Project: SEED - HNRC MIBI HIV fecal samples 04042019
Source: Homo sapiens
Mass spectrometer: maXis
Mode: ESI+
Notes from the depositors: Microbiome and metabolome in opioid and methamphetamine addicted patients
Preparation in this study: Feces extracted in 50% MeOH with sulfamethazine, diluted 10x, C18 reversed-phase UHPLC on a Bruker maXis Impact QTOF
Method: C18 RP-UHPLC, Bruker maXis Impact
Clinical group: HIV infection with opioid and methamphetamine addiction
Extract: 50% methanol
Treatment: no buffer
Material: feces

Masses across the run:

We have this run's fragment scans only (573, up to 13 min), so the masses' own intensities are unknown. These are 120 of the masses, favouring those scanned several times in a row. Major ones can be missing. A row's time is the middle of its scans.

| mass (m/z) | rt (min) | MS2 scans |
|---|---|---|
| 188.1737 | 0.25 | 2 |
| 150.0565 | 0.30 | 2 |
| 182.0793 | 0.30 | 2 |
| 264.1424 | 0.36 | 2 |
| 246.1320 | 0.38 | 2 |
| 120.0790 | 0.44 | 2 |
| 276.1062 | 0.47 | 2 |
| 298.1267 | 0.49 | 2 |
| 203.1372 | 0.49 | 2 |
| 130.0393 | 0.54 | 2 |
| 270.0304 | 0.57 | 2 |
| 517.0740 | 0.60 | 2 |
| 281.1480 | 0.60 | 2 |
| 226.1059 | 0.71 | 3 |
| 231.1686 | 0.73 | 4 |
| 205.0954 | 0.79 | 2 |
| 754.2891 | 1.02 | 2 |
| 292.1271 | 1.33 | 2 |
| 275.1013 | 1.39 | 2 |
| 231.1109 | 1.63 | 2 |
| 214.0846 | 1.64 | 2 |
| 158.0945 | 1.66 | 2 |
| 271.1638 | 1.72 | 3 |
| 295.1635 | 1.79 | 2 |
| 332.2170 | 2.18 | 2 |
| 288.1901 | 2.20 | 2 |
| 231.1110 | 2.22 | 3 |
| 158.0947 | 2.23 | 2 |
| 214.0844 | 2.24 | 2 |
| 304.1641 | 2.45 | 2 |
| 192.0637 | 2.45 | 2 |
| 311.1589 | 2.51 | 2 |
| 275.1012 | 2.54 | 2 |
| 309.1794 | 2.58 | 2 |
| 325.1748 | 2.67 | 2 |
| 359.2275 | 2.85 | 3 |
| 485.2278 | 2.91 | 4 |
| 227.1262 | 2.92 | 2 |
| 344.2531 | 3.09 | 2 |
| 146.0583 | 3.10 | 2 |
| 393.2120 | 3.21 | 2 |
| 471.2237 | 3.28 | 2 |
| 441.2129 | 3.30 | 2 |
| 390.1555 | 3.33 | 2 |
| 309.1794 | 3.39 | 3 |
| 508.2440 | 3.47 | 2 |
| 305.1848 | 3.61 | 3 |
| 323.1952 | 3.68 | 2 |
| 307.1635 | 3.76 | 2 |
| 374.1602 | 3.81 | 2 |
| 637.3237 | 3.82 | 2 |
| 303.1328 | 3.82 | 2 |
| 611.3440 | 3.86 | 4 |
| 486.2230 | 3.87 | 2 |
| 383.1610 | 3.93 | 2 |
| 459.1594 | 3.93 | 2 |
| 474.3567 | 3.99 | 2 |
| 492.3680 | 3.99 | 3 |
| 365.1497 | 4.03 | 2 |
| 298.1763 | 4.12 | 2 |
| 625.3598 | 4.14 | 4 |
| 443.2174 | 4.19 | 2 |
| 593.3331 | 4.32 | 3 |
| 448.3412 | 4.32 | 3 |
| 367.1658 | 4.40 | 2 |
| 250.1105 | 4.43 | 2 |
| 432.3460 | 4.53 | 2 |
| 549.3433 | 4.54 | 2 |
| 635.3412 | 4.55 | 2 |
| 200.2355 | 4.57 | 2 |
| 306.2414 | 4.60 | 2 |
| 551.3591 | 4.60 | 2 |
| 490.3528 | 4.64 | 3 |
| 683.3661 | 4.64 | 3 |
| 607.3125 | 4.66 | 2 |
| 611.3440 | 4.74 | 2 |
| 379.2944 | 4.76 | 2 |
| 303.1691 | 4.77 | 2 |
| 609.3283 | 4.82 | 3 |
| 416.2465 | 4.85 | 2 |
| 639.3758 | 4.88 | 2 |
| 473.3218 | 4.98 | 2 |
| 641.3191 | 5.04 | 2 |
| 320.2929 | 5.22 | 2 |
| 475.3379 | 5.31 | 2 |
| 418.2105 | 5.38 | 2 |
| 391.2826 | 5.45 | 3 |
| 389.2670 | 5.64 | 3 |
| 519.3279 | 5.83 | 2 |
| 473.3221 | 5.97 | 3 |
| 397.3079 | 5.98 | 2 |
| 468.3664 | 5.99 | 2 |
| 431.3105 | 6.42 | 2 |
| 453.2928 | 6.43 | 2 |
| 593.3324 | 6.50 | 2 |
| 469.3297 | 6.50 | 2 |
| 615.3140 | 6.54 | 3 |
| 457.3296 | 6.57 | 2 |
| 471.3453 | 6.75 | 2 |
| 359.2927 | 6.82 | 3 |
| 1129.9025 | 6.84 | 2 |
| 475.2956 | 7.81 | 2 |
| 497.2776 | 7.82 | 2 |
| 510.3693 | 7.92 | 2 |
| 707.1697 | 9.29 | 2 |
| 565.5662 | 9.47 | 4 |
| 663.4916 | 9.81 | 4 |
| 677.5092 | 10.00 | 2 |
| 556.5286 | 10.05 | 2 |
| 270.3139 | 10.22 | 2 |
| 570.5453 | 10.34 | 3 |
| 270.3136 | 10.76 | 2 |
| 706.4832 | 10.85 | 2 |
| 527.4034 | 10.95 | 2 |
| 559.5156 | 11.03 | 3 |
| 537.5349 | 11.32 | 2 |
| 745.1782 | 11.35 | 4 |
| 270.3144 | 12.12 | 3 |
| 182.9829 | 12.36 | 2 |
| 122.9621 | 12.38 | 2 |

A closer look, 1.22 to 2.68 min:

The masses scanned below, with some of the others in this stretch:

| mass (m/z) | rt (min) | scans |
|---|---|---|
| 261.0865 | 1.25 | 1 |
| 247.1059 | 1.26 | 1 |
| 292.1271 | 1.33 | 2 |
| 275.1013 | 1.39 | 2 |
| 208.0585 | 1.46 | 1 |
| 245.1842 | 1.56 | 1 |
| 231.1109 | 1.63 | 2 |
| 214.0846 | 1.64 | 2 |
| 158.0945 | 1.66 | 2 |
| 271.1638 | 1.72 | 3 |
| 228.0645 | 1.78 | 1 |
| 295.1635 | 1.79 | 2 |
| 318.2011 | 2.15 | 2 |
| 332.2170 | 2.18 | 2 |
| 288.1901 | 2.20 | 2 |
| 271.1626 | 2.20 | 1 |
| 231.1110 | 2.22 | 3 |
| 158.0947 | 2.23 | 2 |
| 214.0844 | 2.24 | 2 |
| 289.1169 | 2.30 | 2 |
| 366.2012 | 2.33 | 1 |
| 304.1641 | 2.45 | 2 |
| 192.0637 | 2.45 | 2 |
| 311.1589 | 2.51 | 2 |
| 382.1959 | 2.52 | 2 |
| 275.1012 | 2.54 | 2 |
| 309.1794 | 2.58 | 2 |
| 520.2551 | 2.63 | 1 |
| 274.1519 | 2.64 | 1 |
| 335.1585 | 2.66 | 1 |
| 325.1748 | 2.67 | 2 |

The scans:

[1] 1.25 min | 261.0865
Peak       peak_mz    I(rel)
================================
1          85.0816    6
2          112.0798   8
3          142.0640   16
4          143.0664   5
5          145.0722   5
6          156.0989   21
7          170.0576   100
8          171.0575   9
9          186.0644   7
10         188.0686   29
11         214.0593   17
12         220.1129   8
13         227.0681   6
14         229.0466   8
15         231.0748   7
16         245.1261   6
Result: Fragments: 231.0748 C12H11N2O3+, 188.0686 C11H10NO2+, 170.0576 C11H8NO+, 142.0640 C10H8N+. Tentatively O=C(O)C1Cc2c([nH]c3ccccc23)C(C(=O)O)N1 (C13H12N2O4, [M+H]+). (p = 0.55).
Structure candidates for C13H12N2O4 [M+H]+, most likely first: O=C(O)C1Cc2c([nH]c3ccccc23)C(C(=O)O)N1, p=0.55; not listed, p=0.45

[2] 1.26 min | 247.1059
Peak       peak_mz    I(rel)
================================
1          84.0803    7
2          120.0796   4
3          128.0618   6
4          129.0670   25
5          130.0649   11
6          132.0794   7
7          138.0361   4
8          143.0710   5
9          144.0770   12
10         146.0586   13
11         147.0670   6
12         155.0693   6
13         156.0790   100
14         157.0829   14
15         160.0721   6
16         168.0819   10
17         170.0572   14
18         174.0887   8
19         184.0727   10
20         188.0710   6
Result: Peaks explained: 174.0887 C11H12NO+, 170.0572 C11H8NO+, 156.0790 C11H10N+, 146.0586 C9H8NO+. Ion C13H15N2O3+, likely [M+H]+ of C13H14N2O3; structure open. (p = 0.97).
Structure candidates for C13H14N2O3 [M+H]+, most likely first: O=C(O)C1Cc2c([nH]c3ccccc23)C(CO)N1, p=0.38; 3-(2-acetyl-1H-indol-3-yl)-2-aminopropanoic acid, CC(=O)c1[nH]c2ccccc2c1CC(N)C(=O)O, p=0.04; 3-(3-acetylindol-3-yl)-2-aminopropanoic acid, CC(=O)C1(CC(N)C(=O)O)C=Nc2ccccc21, p=0.03; not listed, p=0.55

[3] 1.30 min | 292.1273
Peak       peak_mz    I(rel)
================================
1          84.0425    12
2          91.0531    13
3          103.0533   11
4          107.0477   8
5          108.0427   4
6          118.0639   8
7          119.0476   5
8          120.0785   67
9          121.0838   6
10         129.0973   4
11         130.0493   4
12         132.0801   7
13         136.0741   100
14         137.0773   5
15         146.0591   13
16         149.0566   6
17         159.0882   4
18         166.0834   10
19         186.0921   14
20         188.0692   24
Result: Peaks explained: 188.0692 C11H10NO2+, 146.0591 C9H8NO+, 136.0741 C8H10NO+, 120.0785 C8H10N+. The ion is C14H18N3O4+. (p = 0.99)

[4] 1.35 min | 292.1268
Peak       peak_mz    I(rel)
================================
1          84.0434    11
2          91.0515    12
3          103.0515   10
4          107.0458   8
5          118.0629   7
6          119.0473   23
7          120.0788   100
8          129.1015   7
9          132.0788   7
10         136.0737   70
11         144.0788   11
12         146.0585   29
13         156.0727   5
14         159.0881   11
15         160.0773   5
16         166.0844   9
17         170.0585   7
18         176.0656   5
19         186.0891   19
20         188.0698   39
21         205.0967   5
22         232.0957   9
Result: Peaks explained: 146.0585 C9H8NO+, 136.0737 C8H10NO+, 120.0788 C8H10N+, 119.0473 C8H7O+. The ion is C14H18N3O4+. (p = 0.99)

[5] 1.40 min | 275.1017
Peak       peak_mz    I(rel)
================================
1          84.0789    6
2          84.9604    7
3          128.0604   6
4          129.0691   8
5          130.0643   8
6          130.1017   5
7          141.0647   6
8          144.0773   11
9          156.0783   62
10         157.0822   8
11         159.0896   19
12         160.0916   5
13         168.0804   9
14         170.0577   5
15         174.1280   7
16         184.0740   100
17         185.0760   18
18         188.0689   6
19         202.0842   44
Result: Candidate ion formulas, none certain: C14H15N2O4+, score 0.89. Top candidate: [M+H]+ of C14H14N2O4. Assuming C14H15N2O4+: fragment formulas: 202.0842 C12H12NO2+, 156.0783 C11H10N+. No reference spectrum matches.

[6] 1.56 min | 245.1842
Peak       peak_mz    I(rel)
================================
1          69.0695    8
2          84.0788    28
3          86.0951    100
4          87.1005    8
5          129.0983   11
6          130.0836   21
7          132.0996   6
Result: Fragments: 132.0996 C6H14NO2+, 86.0951 C5H12N+, 84.0788 C5H10N+. Formula C12H24N2O3, ion [M+H]+. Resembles Leucylleucine (CC(C)CC(N)C(=O)NC(CC(C)C)C(=O)O) but not peak for peak; possibly an isomer. Alternative with the same formula: H-Leu-Ile-OH (CCC(C)C(NC(=O)C(N)CC(C)C)C(=O)O). Belongs to Carboxylic acids and derivatives.

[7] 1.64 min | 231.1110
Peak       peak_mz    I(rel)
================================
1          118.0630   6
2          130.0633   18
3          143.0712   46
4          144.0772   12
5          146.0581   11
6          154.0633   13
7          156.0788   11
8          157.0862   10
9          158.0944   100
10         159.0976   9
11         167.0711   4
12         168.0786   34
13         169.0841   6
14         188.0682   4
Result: Assigned product ions: 168.0786 C12H10N+, 158.0944 C11H12N+. Putatively Tetrahydroharman-3-carboxylic acid (C13H14N2O2, [M+H]+): CC1NC(C(=O)O)Cc2c1[nH]c1ccccc21. (Alkaloids and derivatives > Harmala alkaloids)

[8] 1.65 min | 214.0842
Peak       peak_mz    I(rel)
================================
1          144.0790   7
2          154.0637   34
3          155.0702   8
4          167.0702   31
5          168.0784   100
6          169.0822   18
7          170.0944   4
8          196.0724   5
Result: Elutes with scan 7, and together they fit one molecule, C13H14N2O2, as [M+H]+ there and [M+H-NH3]+ here. So this ion is probably C13H12NO2+.
Structure candidates for C13H11NO2 [M+H]+, most likely first: 5-(1H-indol-3-yl)penta-2,4-dienoic acid, O=C(O)C=CC=Cc1c[nH]c2ccccc12, p=0.06; 2-(3H-pyrrolo[1,2-a]indol-3-yl)acetic acid, O=C(O)CC1C=Cn2c1cc1ccccc12, p=0.05; not listed, p=0.89

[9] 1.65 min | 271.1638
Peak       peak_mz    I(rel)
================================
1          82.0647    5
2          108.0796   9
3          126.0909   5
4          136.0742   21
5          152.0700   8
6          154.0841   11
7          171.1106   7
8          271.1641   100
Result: Candidate ion formulas, none certain: C13H23N2O4+, score 0.78. Top candidate: [M+H]+ of C13H22N2O4. Assuming C13H23N2O4+: peaks explained: 154.0841 C8H12NO2+, 136.0742 C8H10NO+, 108.0796 C7H10N+. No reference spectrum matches.

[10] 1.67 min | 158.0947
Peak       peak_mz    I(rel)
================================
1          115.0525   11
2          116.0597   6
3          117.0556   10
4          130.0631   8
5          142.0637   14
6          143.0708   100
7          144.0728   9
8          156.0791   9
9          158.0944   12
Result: Assigned ions: 142.0637 C10H8N+, 115.0525 C9H7+. The ion is C11H12N+. May be an in-source fragment. (p = 1.00)

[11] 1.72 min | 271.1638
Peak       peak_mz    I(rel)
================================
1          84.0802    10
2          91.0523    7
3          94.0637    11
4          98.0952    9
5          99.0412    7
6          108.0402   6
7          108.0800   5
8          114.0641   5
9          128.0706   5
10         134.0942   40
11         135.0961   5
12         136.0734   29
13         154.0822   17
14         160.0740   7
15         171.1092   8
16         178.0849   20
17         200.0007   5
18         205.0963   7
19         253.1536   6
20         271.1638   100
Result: Assigned ions: 136.0734 C8H10NO+, 134.0942 C9H12N+. Ion formula probably C13H23N2O4+. (p = 0.69)

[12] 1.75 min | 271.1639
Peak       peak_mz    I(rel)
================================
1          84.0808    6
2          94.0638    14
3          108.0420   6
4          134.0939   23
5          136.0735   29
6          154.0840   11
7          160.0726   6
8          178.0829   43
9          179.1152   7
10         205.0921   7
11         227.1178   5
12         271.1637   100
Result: Fragment formulas: 154.0840 C8H12NO2+, 136.0735 C8H10NO+, 134.0939 C9H12N+, 94.0638 C6H8N+. Ion formula probably C13H23N2O4+. (p = 0.82)

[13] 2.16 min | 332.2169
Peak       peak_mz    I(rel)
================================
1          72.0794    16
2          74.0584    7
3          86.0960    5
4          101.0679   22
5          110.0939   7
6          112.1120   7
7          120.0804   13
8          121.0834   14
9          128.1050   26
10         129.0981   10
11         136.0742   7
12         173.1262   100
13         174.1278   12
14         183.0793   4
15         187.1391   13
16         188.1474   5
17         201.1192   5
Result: Ion C15H30N3O5+, likely [M+H]+ of C15H29N3O5; structure open. (p = 0.98). Likely class: Carboxylic acids and derivatives.
Structure candidates for C15H29N3O5 [M+H]+, most likely first: Thr-Val-Ile, CCC(C)C(NC(=O)C(NC(=O)C(N)C(C)O)C(C)C)C(=O)O, p=0.19; Thr-Val-Leu, CC(C)CC(NC(=O)C(NC(=O)C(N)C(C)O)C(C)C)C(=O)O, p=0.17; not listed, p=0.64

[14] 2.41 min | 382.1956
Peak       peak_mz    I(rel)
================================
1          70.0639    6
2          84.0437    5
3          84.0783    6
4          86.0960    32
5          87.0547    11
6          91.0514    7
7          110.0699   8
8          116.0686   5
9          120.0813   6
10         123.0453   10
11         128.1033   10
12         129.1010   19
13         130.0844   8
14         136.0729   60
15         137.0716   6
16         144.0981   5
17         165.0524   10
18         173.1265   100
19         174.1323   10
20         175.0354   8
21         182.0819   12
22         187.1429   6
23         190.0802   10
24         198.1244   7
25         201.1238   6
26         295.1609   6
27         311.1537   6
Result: Assigned ions: 173.1265 C8H17N2O2+, 129.1010 C6H13N2O+, 86.0960 C5H12N+. Ion C18H28N3O6+, likely [M+H]+ of C18H27N3O6; structure open. (p = 0.96) Likely class: Polypeptides.

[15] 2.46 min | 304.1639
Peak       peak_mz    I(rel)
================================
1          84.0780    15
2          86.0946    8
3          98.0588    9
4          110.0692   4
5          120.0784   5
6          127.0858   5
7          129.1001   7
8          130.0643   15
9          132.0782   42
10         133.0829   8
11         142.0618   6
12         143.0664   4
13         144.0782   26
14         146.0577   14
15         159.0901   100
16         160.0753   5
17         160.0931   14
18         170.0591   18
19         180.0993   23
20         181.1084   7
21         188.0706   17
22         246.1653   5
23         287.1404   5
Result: Fragment formulas: 159.0901 C10H11N2+, 132.0782 C9H10N+. Tentatively tryptophylvaline, CC(C)C(NC(=O)C(N)Cc1c[nH]c2ccccc12)C(=O)O or a related isomer (C16H21N3O3, [M+H]+). (p = 0.69) Likely class: Carboxylic acids and derivatives.

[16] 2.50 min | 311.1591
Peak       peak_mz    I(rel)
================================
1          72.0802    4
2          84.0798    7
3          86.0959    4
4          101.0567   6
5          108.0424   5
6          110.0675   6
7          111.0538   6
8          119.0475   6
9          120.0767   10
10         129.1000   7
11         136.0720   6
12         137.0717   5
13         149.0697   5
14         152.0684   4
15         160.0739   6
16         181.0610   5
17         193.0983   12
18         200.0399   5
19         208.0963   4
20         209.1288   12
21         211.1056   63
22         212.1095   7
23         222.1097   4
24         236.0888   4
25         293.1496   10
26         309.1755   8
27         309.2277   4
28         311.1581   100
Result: Small ions: 111.0538 C5H7N2O+, 86.0959 C5H12N+, 84.0798 C5H10N+, 72.0802 C4H10N+. Formula: undetermined. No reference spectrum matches.

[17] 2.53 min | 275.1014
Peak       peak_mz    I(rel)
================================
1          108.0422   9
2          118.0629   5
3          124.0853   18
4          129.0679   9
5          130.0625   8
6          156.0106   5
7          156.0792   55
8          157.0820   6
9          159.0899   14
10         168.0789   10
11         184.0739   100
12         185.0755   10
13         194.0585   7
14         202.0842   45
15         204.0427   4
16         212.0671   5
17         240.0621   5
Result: Candidate ion formulas, none certain: C14H15N2O4+, score 0.56. Top candidate: [M+H]+ of C14H14N2O4. Assuming C14H15N2O4+: assigned product ions: 202.0842 C12H12NO2+, 168.0789 C12H10N+, 159.0899 C10H11N2+, 156.0792 C11H10N+. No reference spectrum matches.

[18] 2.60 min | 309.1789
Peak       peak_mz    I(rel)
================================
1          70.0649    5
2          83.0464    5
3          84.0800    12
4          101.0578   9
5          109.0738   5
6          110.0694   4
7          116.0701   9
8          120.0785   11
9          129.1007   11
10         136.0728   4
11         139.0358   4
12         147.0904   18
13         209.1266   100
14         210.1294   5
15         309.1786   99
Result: Assigned ions: 209.1266 C11H17N2O2+, 147.0904 C9H11N2+, 129.1007 C6H13N2O+, 120.0785 C8H10N+, 101.0578 C5H9O2+, 84.0800 C5H10N+. Ion formula probably C16H25N2O4+. (p = 0.64)

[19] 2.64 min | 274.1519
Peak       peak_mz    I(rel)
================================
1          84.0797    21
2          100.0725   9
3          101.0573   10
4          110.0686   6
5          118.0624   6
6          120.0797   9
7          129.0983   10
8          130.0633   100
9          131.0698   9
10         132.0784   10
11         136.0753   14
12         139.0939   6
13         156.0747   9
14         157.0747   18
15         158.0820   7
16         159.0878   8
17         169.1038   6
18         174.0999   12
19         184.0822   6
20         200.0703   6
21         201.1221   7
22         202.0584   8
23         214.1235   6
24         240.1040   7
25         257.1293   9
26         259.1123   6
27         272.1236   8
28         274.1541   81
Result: Small ions: 174.0999 C10H12N3+, 132.0784 C9H10N+, 130.0633 C9H8N+, 120.0797 C8H10N+, 84.0797 C5H10N+. Formula: undetermined. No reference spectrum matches.

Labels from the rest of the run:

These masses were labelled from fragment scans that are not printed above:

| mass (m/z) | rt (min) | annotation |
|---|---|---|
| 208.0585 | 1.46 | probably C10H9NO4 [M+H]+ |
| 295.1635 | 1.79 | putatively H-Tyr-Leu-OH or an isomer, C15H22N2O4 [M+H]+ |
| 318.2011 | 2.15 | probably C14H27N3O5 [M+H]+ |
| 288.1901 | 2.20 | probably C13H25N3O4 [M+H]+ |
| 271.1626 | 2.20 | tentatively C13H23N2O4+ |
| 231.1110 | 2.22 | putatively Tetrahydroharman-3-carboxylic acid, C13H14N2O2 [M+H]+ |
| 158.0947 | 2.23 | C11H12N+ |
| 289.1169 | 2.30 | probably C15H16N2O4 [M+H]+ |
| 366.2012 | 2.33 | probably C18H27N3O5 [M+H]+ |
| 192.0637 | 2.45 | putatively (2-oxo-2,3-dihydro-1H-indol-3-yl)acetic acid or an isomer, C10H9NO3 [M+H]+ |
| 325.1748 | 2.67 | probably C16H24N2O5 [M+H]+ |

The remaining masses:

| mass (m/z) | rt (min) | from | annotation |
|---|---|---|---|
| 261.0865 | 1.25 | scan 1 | tentatively O=C(O)C1Cc2c([nH]c3ccccc23)C(C(=O)O)N1, C13H12N2O4 [M+H]+ |
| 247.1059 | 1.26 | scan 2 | probably C13H14N2O3 [M+H]+ |
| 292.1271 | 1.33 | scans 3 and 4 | C14H18N3O4+ |
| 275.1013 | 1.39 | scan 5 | not assigned |
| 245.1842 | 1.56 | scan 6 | tentatively Leucylleucine or an isomer, C12H24N2O3 [M+H]+ |
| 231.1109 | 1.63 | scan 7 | putatively Tetrahydroharman-3-carboxylic acid, C13H14N2O2 [M+H]+ |
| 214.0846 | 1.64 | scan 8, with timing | probably [M+H-NH3]+ of the molecule that gives 231.1109 (putatively Tetrahydroharman-3-carboxylic acid) |
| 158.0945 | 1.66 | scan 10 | C11H12N+ |
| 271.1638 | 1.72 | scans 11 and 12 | tentatively C13H23N2O4+ |
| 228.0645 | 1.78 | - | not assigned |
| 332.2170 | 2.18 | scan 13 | probably C15H29N3O5 [M+H]+ |
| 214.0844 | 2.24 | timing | probably [M+H-NH3]+ of the molecule that gives 231.1110 (putatively Tetrahydroharman-3-carboxylic acid) |
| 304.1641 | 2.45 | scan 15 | tentatively tryptophylvaline or an isomer, C16H21N3O3 [M+H]+ |
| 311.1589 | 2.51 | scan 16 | not assigned |
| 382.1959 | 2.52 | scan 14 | probably C18H27N3O6 [M+H]+ |
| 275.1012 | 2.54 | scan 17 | not assigned |
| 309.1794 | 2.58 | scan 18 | tentatively C16H25N2O4+ |
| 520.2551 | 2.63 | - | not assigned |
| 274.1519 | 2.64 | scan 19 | not assigned |
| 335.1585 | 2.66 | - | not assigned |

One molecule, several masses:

- At 1.63 min, 2 masses probably come from one molecule, putatively Tetrahydroharman-3-carboxylic acid (C13H14N2O2): 231.1109 [M+H]+ and 214.0846 [M+H-NH3]+.
- At 2.22 min, 2 masses probably come from one molecule, putatively Tetrahydroharman-3-carboxylic acid (C13H14N2O2): 231.1110 [M+H]+ and 214.0844 [M+H-NH3]+.